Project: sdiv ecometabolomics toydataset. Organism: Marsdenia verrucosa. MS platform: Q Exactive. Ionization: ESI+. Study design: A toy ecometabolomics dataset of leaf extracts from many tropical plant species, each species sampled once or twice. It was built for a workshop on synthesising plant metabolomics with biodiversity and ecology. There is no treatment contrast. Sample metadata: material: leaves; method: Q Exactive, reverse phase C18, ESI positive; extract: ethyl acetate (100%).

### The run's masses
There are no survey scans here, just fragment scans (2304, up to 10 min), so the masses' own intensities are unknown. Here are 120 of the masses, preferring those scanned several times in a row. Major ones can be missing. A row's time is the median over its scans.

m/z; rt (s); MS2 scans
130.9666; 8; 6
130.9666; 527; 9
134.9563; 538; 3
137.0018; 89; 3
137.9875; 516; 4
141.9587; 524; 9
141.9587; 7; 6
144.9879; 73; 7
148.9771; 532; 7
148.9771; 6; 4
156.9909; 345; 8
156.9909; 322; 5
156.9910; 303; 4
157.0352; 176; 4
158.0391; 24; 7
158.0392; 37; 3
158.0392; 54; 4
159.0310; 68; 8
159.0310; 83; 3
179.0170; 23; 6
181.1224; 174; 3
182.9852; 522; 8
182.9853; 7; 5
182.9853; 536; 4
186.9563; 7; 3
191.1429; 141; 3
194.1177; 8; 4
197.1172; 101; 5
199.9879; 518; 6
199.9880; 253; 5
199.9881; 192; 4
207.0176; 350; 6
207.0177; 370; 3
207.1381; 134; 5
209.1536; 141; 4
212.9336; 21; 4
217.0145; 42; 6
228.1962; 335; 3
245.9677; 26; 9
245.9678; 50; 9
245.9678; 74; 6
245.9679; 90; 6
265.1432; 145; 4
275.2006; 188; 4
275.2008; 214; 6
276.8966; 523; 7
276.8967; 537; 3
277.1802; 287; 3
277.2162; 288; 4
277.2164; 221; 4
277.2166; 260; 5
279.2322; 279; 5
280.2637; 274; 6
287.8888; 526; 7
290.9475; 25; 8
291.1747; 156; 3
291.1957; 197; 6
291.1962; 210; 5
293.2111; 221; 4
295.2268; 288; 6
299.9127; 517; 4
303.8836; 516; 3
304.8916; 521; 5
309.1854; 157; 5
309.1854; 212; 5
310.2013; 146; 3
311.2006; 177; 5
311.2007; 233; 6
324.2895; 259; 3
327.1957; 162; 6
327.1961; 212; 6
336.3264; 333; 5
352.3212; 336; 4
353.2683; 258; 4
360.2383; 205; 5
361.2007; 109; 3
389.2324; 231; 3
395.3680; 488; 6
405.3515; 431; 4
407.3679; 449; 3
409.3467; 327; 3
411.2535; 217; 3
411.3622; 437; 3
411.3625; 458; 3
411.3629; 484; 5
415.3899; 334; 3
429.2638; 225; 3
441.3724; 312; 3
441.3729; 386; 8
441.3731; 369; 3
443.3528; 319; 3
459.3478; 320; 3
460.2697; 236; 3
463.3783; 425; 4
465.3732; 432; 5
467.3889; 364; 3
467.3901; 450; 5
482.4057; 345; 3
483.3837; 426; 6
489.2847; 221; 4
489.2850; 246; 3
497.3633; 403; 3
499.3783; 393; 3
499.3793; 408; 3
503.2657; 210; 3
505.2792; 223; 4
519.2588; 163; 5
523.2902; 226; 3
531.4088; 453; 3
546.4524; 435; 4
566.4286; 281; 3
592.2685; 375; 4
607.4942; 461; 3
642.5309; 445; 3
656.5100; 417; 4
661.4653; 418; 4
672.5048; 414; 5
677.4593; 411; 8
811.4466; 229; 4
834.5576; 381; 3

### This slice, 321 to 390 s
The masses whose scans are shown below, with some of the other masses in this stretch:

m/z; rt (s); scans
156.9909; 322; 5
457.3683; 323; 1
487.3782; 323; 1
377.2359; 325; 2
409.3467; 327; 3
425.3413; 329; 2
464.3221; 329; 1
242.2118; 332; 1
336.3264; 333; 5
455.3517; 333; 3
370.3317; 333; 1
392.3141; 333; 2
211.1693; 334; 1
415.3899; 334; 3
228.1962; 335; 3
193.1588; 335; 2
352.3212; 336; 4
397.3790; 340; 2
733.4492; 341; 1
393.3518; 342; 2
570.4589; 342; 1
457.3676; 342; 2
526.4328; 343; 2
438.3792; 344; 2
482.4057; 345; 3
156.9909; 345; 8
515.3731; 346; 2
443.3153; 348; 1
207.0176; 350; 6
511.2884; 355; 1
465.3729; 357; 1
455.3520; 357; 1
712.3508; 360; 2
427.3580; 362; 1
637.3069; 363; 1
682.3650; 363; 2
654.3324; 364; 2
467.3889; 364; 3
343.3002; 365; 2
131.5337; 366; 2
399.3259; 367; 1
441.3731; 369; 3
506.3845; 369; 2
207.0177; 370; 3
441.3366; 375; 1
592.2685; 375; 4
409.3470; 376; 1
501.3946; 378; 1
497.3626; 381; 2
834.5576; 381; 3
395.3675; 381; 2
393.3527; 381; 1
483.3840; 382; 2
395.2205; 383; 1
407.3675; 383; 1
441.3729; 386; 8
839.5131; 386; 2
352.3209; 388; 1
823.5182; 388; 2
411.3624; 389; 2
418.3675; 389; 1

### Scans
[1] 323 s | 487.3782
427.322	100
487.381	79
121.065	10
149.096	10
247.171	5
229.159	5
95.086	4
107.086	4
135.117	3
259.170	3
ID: Composition C31H51O4+; not identified further. Class: Steroids and steroid derivatives.
Assigned peaks: 95.086 C7H11+ | 121.065 C8H9O+ | 149.096 C10H13O+ | 229.159 C16H21O+ | 247.171 C16H23O2+ | 427.322 C28H43O3+ loss of C3H8O | 487.381 C31H51O4+ precursor

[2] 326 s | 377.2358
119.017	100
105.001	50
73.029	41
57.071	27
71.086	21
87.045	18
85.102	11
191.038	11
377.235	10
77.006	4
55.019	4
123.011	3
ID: C19H37O5S+; most likely C19H36O5S as [M+H]+. No structure assigned. Class: Carboxylic acids and derivatives.
Assigned peaks: 55.019 C3H3O+ | 57.071 C4H9+ | 71.086 C5H11+ | 73.029 C3H5O2+ | 77.006 C2H5OS+ | 85.102 C6H13+ | 87.045 C4H7O2+ | 105.001 C3H5O2S+ | 119.017 C4H7O2S+ | 191.038 C7H11O4S+ loss of C12H26O | 377.235 C19H37O5S+ precursor

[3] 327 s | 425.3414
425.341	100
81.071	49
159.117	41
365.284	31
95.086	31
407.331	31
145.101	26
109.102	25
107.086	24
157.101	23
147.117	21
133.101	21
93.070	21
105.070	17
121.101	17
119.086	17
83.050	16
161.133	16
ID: Composition C29H45O2+; not identified further. Class: Steroids and steroid derivatives.
Assigned peaks: 81.071 C6H9+ | 83.050 C5H7O+ | 93.070 C7H9+ | 95.086 C7H11+ | 105.070 C8H9+ | 107.086 C8H11+ | 109.102 C8H13+ | 119.086 C9H11+ | 145.101 C11H13+ | 147.117 C11H15+ | 157.101 C12H13+ | 159.117 C12H15+ | 161.133 C12H17+ | 365.284 C26H37O+ loss of C3H8O | 407.331 C29H43O+ loss of H2O | 425.341 C29H45O2+ precursor

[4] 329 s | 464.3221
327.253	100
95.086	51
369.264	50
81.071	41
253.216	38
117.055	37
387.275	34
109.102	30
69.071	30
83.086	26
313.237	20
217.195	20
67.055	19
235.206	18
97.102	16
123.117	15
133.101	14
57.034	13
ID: Tentative composition C23H46NO8+.
Assigned peaks: 57.034 C3H5O+ | 67.055 C5H7+ | 69.071 C5H9+ | 81.071 C6H9+ | 83.086 C6H11+ | 95.086 C7H11+ | 97.102 C7H13+ | 109.102 C8H13+ | 117.055 C5H9O3+ | 123.117 C9H15+ | 235.206 C16H27O+ | 253.216 C16H29O2+ | 313.237 C18H33O4+ loss of C5H13NO4 | 327.253 C19H35O4+ loss of C4H11NO4 | 369.264 C21H37O5+ | 387.275 C21H39O6+ loss of C2H7NO2

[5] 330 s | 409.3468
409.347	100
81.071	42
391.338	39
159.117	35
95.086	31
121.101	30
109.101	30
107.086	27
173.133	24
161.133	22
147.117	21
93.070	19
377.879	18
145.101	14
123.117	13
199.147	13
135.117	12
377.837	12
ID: Composition C29H45O+; not identified further.
Assigned peaks: 81.071 C6H9+ | 93.070 C7H9+ | 95.086 C7H11+ | 107.086 C8H11+ | 109.101 C8H13+ | 123.117 C9H15+ | 135.117 C10H15+ | 145.101 C11H13+ | 147.117 C11H15+ | 159.117 C12H15+ | 161.133 C12H17+ | 173.133 C13H17+ | 391.338 C29H43+ loss of H2O | 409.347 C29H45O+ precursor

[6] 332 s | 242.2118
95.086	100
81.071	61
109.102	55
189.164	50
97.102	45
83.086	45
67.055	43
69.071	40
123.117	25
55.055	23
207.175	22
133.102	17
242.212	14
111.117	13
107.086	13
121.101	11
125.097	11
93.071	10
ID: Composition C14H28NO2+; not identified further.
Assigned peaks: 55.055 C4H7+ loss of C10H21NO2 | 67.055 C5H7+ loss of C9H21NO2 | 69.071 C5H9+ loss of C9H19NO2 | 81.071 C6H9+ loss of C8H19NO2 | 83.086 C6H11+ loss of C8H17NO2 | 93.071 C7H9+ | 95.086 C7H11+ loss of C7H17NO2 | 97.102 C7H13+ loss of C7H15NO2 | 107.086 C8H11+ | 109.102 C8H13+ loss of C6H15NO2 | 111.117 C8H15+ loss of C6H13NO2 | 123.117 C9H15+ loss of C5H13NO2 | 125.097 C8H13O+ loss of C6H15NO | 189.164 C14H21+ loss of 2 H2O + NH3 | 207.175 C14H23O+ loss of H2O + NH3 | 242.212 C14H28NO2+ precursor

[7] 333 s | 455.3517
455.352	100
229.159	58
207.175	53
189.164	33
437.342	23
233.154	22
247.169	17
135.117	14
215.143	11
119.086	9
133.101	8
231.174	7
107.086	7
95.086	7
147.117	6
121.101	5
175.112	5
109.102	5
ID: Composition C30H47O3+; not identified further. Class: Prenol lipids.
Assigned peaks: 95.086 C7H11+ | 107.086 C8H11+ | 109.102 C8H13+ | 119.086 C9H11+ | 135.117 C10H15+ | 147.117 C11H15+ | 175.112 C12H15O+ | 189.164 C14H21+ | 207.175 C14H23O+ | 215.143 C15H19O+ | 229.159 C16H21O+ | 231.174 C16H23O+ | 233.154 C15H21O2+ | 247.169 C16H23O2+ | 437.342 C30H45O2+ loss of H2O | 455.352 C30H47O3+ precursor

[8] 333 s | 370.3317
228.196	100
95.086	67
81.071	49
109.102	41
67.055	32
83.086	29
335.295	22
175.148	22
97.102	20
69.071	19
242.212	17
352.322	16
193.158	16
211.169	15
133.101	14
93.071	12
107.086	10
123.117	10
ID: C22H44NO3+; most likely C22H43NO3 as [M+H]+. No structure assigned.
Assigned peaks: 67.055 C5H7+ | 69.071 C5H9+ | 81.071 C6H9+ | 83.086 C6H11+ | 93.071 C7H9+ | 95.086 C7H11+ | 97.102 C7H13+ | 107.086 C8H11+ | 109.102 C8H13+ | 123.117 C9H15+ | 175.148 C13H19+ | 193.158 C13H21O+ | 211.169 C13H23O2+ loss of C9H21NO | 228.196 C13H26NO2+ loss of C9H18O | 242.212 C14H28NO2+ loss of C8H16O | 335.295 C22H39O2+ loss of H2O + NH3 | 352.322 C22H42NO2+ loss of H2O

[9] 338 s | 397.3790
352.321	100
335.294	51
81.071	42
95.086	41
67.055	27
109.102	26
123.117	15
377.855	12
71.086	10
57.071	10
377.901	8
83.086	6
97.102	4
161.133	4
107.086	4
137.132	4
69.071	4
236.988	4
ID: Tentative composition C24H49N2O2+. This scan alone may not settle the call.
Assigned peaks: 57.071 C4H9+ | 67.055 C5H7+ | 71.086 C5H11+ | 81.071 C6H9+ | 83.086 C6H11+ | 95.086 C7H11+ | 97.102 C7H13+ | 107.086 C8H11+ | 109.102 C8H13+ | 123.117 C9H15+ | 137.132 C10H17+ | 161.133 C12H17+ | 352.321 C22H42NO2+ loss of C2H7N

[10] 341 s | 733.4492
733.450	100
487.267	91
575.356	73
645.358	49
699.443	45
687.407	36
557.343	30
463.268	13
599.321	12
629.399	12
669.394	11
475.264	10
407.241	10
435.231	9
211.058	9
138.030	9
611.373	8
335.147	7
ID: By mass alone: 138.030 C5H4N3O2+. No formula scored well. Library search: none.

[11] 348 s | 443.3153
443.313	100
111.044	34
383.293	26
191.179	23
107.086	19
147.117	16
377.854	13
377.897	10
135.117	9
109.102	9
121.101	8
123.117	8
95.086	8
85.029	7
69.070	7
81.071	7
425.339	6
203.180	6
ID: By mass alone: 147.117 C11H15+, 135.117 C10H15+, 123.117 C9H15+, 111.044 C6H7O2+, 109.102 C8H13+, 107.086 C8H11+, 95.086 C7H11+, 85.029 C4H5O2+, 81.071 C6H9+, 69.070 C5H9+. No formula scored well. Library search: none.

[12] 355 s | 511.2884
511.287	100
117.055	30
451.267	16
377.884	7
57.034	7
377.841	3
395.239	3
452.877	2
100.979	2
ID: Mass differences fit C2H4O2 to 451.267. By mass alone: 117.055 C5H9O3+, 57.034 C3H5O+. Ranked ion formulas (unconfirmed): C31H43O4S+ 0.12. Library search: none.

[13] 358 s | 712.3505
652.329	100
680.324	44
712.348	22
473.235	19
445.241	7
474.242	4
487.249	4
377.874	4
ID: Mass differences fit CH4O to 680.324, C2H4O2 to 652.329. No formula scored well. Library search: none.

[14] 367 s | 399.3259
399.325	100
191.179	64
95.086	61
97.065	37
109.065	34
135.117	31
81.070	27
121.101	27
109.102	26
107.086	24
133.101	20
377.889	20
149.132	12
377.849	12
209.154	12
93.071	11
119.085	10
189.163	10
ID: C27H43O2+; most likely C27H42O2 as [M+H]+. No structure assigned. Class: Steroids and steroid derivatives.
Assigned peaks: 81.070 C6H9+ | 93.071 C7H9+ | 95.086 C7H11+ | 97.065 C6H9O+ | 107.086 C8H11+ | 109.065 C7H9O+ | 109.102 C8H13+ | 119.085 C9H11+ | 135.117 C10H15+ | 149.132 C11H17+ | 191.179 C14H23+ | 209.154 C13H21O2+ loss of C14H22 | 399.325 C27H43O2+ precursor
Structure candidates for C27H42O2 [M+H]+, most likely first: 3-oxocholest-4-en-26-al, CC(C=O)CCCC(C)C1CCC2C3CCC4=CC(=O)CCC4(C)C3CCC12C 13% | Cholest-4-ene-3,24-dione, CC(C)C(=O)CCC(C)C1CCC2C3CCC4=CC(=O)CCC4(C)C3CCC12C 7% | C=CC(C)(C)C(O)C(C)C1CCC2C3CCC4=CC(=O)CCC4(C)C3CCC12C 4% | C=CC(C)CC(O)C(C)C1CCC2C3CCC4=CC(=O)CCC4(C)C3CCC12C 4% | none of these 72%

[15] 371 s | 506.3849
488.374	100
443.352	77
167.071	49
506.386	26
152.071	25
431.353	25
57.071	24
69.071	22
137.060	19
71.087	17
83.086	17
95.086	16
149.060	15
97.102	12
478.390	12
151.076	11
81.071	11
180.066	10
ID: C30H52NO5+; most likely C30H51NO5 as [M+H]+. No structure assigned.
Assigned peaks: 57.071 C4H9+ | 69.071 C5H9+ | 71.087 C5H11+ | 81.071 C6H9+ | 83.086 C6H11+ | 95.086 C7H11+ | 97.102 C7H13+ | 137.060 C8H9O2+ | 149.060 C9H9O2+ | 151.076 C9H11O2+ | 152.071 C8H10NO2+ | 167.071 C9H11O3+ | 180.066 C9H10NO3+ | 431.353 C28H47O3+ loss of C2H5NO2 | 443.352 C29H47O3+ loss of CH5NO2 | 478.390 C29H52NO4+ loss of CO | 488.374 C30H50NO4+ loss of H2O | 506.386 C30H52NO5+ precursor

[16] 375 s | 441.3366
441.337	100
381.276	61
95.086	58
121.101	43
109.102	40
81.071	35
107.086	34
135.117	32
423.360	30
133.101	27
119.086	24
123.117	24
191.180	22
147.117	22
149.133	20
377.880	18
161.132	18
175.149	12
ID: Composition C29H45O3+; not identified further.
Assigned peaks: 81.071 C6H9+ | 95.086 C7H11+ | 107.086 C8H11+ | 109.102 C8H13+ | 119.086 C9H11+ | 123.117 C9H15+ | 135.117 C10H15+ | 147.117 C11H15+ | 149.133 C11H17+ | 161.132 C12H17+ | 175.149 C13H19+ | 191.180 C14H23+ | 441.337 C29H45O3+ precursor
Structure candidates for C29H44O3 [M+H]+, most likely first: CC(C)C1=C2C3CCC4C(C)(CCC5C(C)(C)C(O)CCC54C)C3CCC2(C=O)CC1=O 7% | CC(=O)OC1CCC2(C)C(CCC3(C)C2CCC2C4=CC(=O)CC4(C)CCC23C)C1(C)C 5% | Akebonic Acid, C=C1CCC2(C(=O)O)CCC3(C)C(=CCC4C5(C)CCC(O)C(C)(C)C5CCC43C)C2C1 4% | CC1=CCC(C(=O)O)C2CCC3(C)C(=CCC4C5(C)CCC(O)C(C)(C)C5CCC43C)C12 3% | Pfaffic acid, CC12CCC3(C(=O)O)C(C1)C1=CCC4C5(C)CCC(O)C(C)(C)C5CCC4(C)C1(C)CC23 3% | none of these 78%

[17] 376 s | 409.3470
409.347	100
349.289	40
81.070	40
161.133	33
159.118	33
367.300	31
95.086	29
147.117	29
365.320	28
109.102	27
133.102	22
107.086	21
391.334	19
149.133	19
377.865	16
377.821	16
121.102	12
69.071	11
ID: Composition C29H45O+; not identified further. Class: Steroids and steroid derivatives.
Assigned peaks: 69.071 C5H9+ | 81.070 C6H9+ | 95.086 C7H11+ | 107.086 C8H11+ | 109.102 C8H13+ | 147.117 C11H15+ | 149.133 C11H17+ | 159.118 C12H15+ | 161.133 C12H17+ | 349.289 C26H37+ loss of C3H8O | 365.320 C27H41+ loss of C2H4O | 367.300 C26H39O+ loss of C3H6 | 409.347 C29H45O+ precursor

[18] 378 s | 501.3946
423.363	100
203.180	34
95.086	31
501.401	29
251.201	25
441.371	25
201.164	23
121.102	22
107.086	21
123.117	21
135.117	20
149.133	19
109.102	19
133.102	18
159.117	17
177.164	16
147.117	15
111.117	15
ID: Composition C32H53O4+; not identified further. Class: Prenol lipids.
Assigned peaks: 95.086 C7H11+ | 107.086 C8H11+ | 109.102 C8H13+ | 111.117 C8H15+ | 123.117 C9H15+ | 135.117 C10H15+ | 147.117 C11H15+ | 149.133 C11H17+ | 159.117 C12H15+ | 177.164 C13H21+ | 201.164 C15H21+ | 203.180 C15H23+ | 251.201 C16H27O2+ | 423.363 C30H47O+ loss of C2H6O3 | 501.401 C32H53O4+ precursor

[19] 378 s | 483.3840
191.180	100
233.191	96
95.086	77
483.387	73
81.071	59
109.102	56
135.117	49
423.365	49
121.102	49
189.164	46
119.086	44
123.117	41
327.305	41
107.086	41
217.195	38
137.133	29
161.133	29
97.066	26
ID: C32H51O3+; most likely C32H50O3 as [M+H]+. No structure assigned. Class: Prenol lipids.
Assigned peaks: 81.071 C6H9+ | 95.086 C7H11+ | 97.066 C6H9O+ | 107.086 C8H11+ | 109.102 C8H13+ | 119.086 C9H11+ | 123.117 C9H15+ | 135.117 C10H15+ | 137.133 C10H17+ | 161.133 C12H17+ | 189.164 C14H21+ | 191.180 C14H23+ | 217.195 C16H25+ | 233.191 C16H25O+ | 327.305 C24H39+ loss of C8H12O3 | 423.365 C30H47O+ loss of C2H4O2 | 483.387 C32H51O3+ precursor

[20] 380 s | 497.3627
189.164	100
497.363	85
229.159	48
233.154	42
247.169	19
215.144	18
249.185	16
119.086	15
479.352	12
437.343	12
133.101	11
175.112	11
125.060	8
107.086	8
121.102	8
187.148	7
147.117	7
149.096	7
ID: Composition C32H49O4+; not identified further.
Assigned peaks: 107.086 C8H11+ | 119.086 C9H11+ | 125.060 C7H9O2+ | 147.117 C11H15+ | 149.096 C10H13O+ | 175.112 C12H15O+ | 187.148 C14H19+ | 189.164 C14H21+ | 215.144 C15H19O+ | 229.159 C16H21O+ | 233.154 C15H21O2+ | 247.169 C16H23O2+ | 249.185 C16H25O2+ | 437.343 C30H45O2+ loss of C2H4O2 | 479.352 C32H47O3+ loss of H2O | 497.363 C32H49O4+ precursor

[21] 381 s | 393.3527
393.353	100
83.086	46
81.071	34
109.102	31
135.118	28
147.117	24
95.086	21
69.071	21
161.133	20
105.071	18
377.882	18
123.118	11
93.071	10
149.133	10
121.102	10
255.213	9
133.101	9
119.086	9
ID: Tentative composition C29H45+.
Assigned peaks: 69.071 C5H9+ | 81.071 C6H9+ | 83.086 C6H11+ | 93.071 C7H9+ | 95.086 C7H11+ | 105.071 C8H9+ | 109.102 C8H13+ | 119.086 C9H11+ | 123.118 C9H15+ | 135.118 C10H15+ | 147.117 C11H15+ | 149.133 C11H17+ | 161.133 C12H17+ | 255.213 C19H27+ loss of C10H18 | 393.353 C29H45+ precursor

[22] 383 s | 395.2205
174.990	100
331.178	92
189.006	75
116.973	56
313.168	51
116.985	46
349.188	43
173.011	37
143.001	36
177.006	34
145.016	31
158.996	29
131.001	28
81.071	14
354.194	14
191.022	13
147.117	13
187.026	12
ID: By mass alone: 147.117 C11H15+, 81.071 C6H9+. No formula scored well. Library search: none.

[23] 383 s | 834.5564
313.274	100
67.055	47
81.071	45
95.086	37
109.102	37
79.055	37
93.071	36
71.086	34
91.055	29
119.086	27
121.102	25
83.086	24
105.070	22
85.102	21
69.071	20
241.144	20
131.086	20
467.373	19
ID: By mass alone: 131.086 C10H11+, 119.086 C9H11+, 109.102 C8H13+, 105.070 C8H9+, 95.086 C7H11+, 93.071 C7H9+, 91.055 C7H7+, 85.102 C6H13+, 83.086 C6H11+, 81.071 C6H9+, 79.055 C6H7+, 71.086 C5H11+, 69.071 C5H9+, 67.055 C5H7+. No formula scored well. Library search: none.

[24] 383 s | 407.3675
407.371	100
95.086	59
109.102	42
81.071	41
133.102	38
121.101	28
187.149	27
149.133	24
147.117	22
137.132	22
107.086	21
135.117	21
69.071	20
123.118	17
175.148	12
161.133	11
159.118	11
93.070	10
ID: Composition C30H47+; not identified further.
Assigned peaks: 69.071 C5H9+ | 81.071 C6H9+ | 93.070 C7H9+ | 95.086 C7H11+ | 107.086 C8H11+ | 109.102 C8H13+ | 123.118 C9H15+ | 135.117 C10H15+ | 137.132 C10H17+ | 147.117 C11H15+ | 149.133 C11H17+ | 159.118 C12H15+ | 161.133 C12H17+ | 175.148 C13H19+ | 187.149 C14H19+ | 407.371 C30H47+ precursor

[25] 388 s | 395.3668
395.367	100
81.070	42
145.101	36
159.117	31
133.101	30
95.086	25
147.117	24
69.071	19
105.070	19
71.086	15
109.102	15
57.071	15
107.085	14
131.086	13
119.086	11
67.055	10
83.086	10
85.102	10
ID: C29H47+; most likely C29H50O2 as [M+H-2H2O]+. No structure assigned. Class: Steroids and steroid derivatives.
Assigned peaks: 57.071 C4H9+ | 67.055 C5H7+ | 69.071 C5H9+ | 71.086 C5H11+ | 81.070 C6H9+ | 83.086 C6H11+ | 85.102 C6H13+ | 95.086 C7H11+ | 105.070 C8H9+ | 107.085 C8H11+ | 109.102 C8H13+ | 119.086 C9H11+ | 131.086 C10H11+ | 145.101 C11H13+ | 147.117 C11H15+ | 159.117 C12H15+ | 395.367 C29H47+ precursor

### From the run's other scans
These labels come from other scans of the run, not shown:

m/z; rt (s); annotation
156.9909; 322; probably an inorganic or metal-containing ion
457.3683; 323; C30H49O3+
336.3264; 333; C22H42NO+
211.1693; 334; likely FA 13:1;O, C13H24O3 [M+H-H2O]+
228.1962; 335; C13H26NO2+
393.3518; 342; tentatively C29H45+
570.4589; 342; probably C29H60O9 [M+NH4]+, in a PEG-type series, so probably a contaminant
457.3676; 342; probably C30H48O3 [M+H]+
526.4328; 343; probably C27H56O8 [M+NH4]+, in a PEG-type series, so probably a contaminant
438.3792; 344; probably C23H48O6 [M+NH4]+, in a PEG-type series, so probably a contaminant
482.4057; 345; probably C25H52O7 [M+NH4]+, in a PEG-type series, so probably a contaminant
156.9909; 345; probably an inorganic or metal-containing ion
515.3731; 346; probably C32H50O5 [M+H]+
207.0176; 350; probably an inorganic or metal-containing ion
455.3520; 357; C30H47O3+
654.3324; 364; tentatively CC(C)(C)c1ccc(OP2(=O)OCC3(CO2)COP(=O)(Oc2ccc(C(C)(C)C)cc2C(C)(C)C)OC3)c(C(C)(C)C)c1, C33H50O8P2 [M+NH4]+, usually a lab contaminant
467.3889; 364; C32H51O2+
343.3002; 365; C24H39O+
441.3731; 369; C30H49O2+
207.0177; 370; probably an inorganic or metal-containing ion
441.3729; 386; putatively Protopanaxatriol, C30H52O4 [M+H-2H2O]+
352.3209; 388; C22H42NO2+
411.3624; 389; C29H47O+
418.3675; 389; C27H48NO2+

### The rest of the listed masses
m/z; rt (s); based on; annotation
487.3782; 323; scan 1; C31H51O4+
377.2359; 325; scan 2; probably C19H36O5S [M+H]+
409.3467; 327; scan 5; C29H45O+
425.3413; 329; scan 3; C29H45O2+
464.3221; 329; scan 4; tentatively C23H46NO8+
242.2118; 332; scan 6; C14H28NO2+
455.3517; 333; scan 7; C30H47O3+
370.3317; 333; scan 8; probably C22H43NO3 [M+H]+
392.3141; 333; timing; probably [M+Na]+ of the molecule that gives 370.3317 (C22H43NO3)
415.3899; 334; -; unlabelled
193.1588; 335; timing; probably [M+H-2H2O]+ of the molecule that gives 211.1693 (likely FA 13:1;O)
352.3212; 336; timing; probably [M+H-H2O]+ of the molecule that gives 370.3317 (C22H43NO3)
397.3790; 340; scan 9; tentatively C24H49N2O2+
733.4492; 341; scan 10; unlabelled
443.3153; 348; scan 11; unlabelled
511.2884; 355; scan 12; unlabelled
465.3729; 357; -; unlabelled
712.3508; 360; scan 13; unlabelled
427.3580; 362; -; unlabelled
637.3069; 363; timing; probably [M+H]+ of the molecule that gives 654.3324 (C33H50O8P2), usually a lab contaminant
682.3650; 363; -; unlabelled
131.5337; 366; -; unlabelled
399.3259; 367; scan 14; probably C27H42O2 [M+H]+
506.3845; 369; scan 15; probably C30H51NO5 [M+H]+
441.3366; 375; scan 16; C29H45O3+
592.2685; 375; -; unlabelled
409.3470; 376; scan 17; C29H45O+
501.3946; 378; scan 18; C32H53O4+
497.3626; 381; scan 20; C32H49O4+
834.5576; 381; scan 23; unlabelled
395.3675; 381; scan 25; probably C29H50O2 [M+H-2H2O]+
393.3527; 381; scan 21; tentatively C29H45+
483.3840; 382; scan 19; probably C32H50O3 [M+H]+
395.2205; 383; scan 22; unlabelled
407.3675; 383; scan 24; C30H47+
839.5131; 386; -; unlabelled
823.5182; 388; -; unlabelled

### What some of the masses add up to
- At 333 s, 3 masses probably come from one molecule, C22H43NO3: 370.3317 [M+H]+, 392.3141 [M+Na]+ and 352.3212 [M+H-H2O]+.
- At 334 s, 2 masses probably come from one molecule, likely FA 13:1;O (C13H24O3): 211.1693 [M+H-H2O]+ and 193.1588 [M+H-2H2O]+.
- At 364 s, 2 masses probably come from one molecule, tentatively CC(C)(C)c1ccc(OP2(=O)OCC3(CO2)COP(=O)(Oc2ccc(C(C)(C)C)cc2C(C)(C)C)OC3)c(C(C)(C)C)c1 (C33H50O8P2), usually a lab contaminant: 654.3324 [M+NH4]+ and 637.3069 [M+H]+.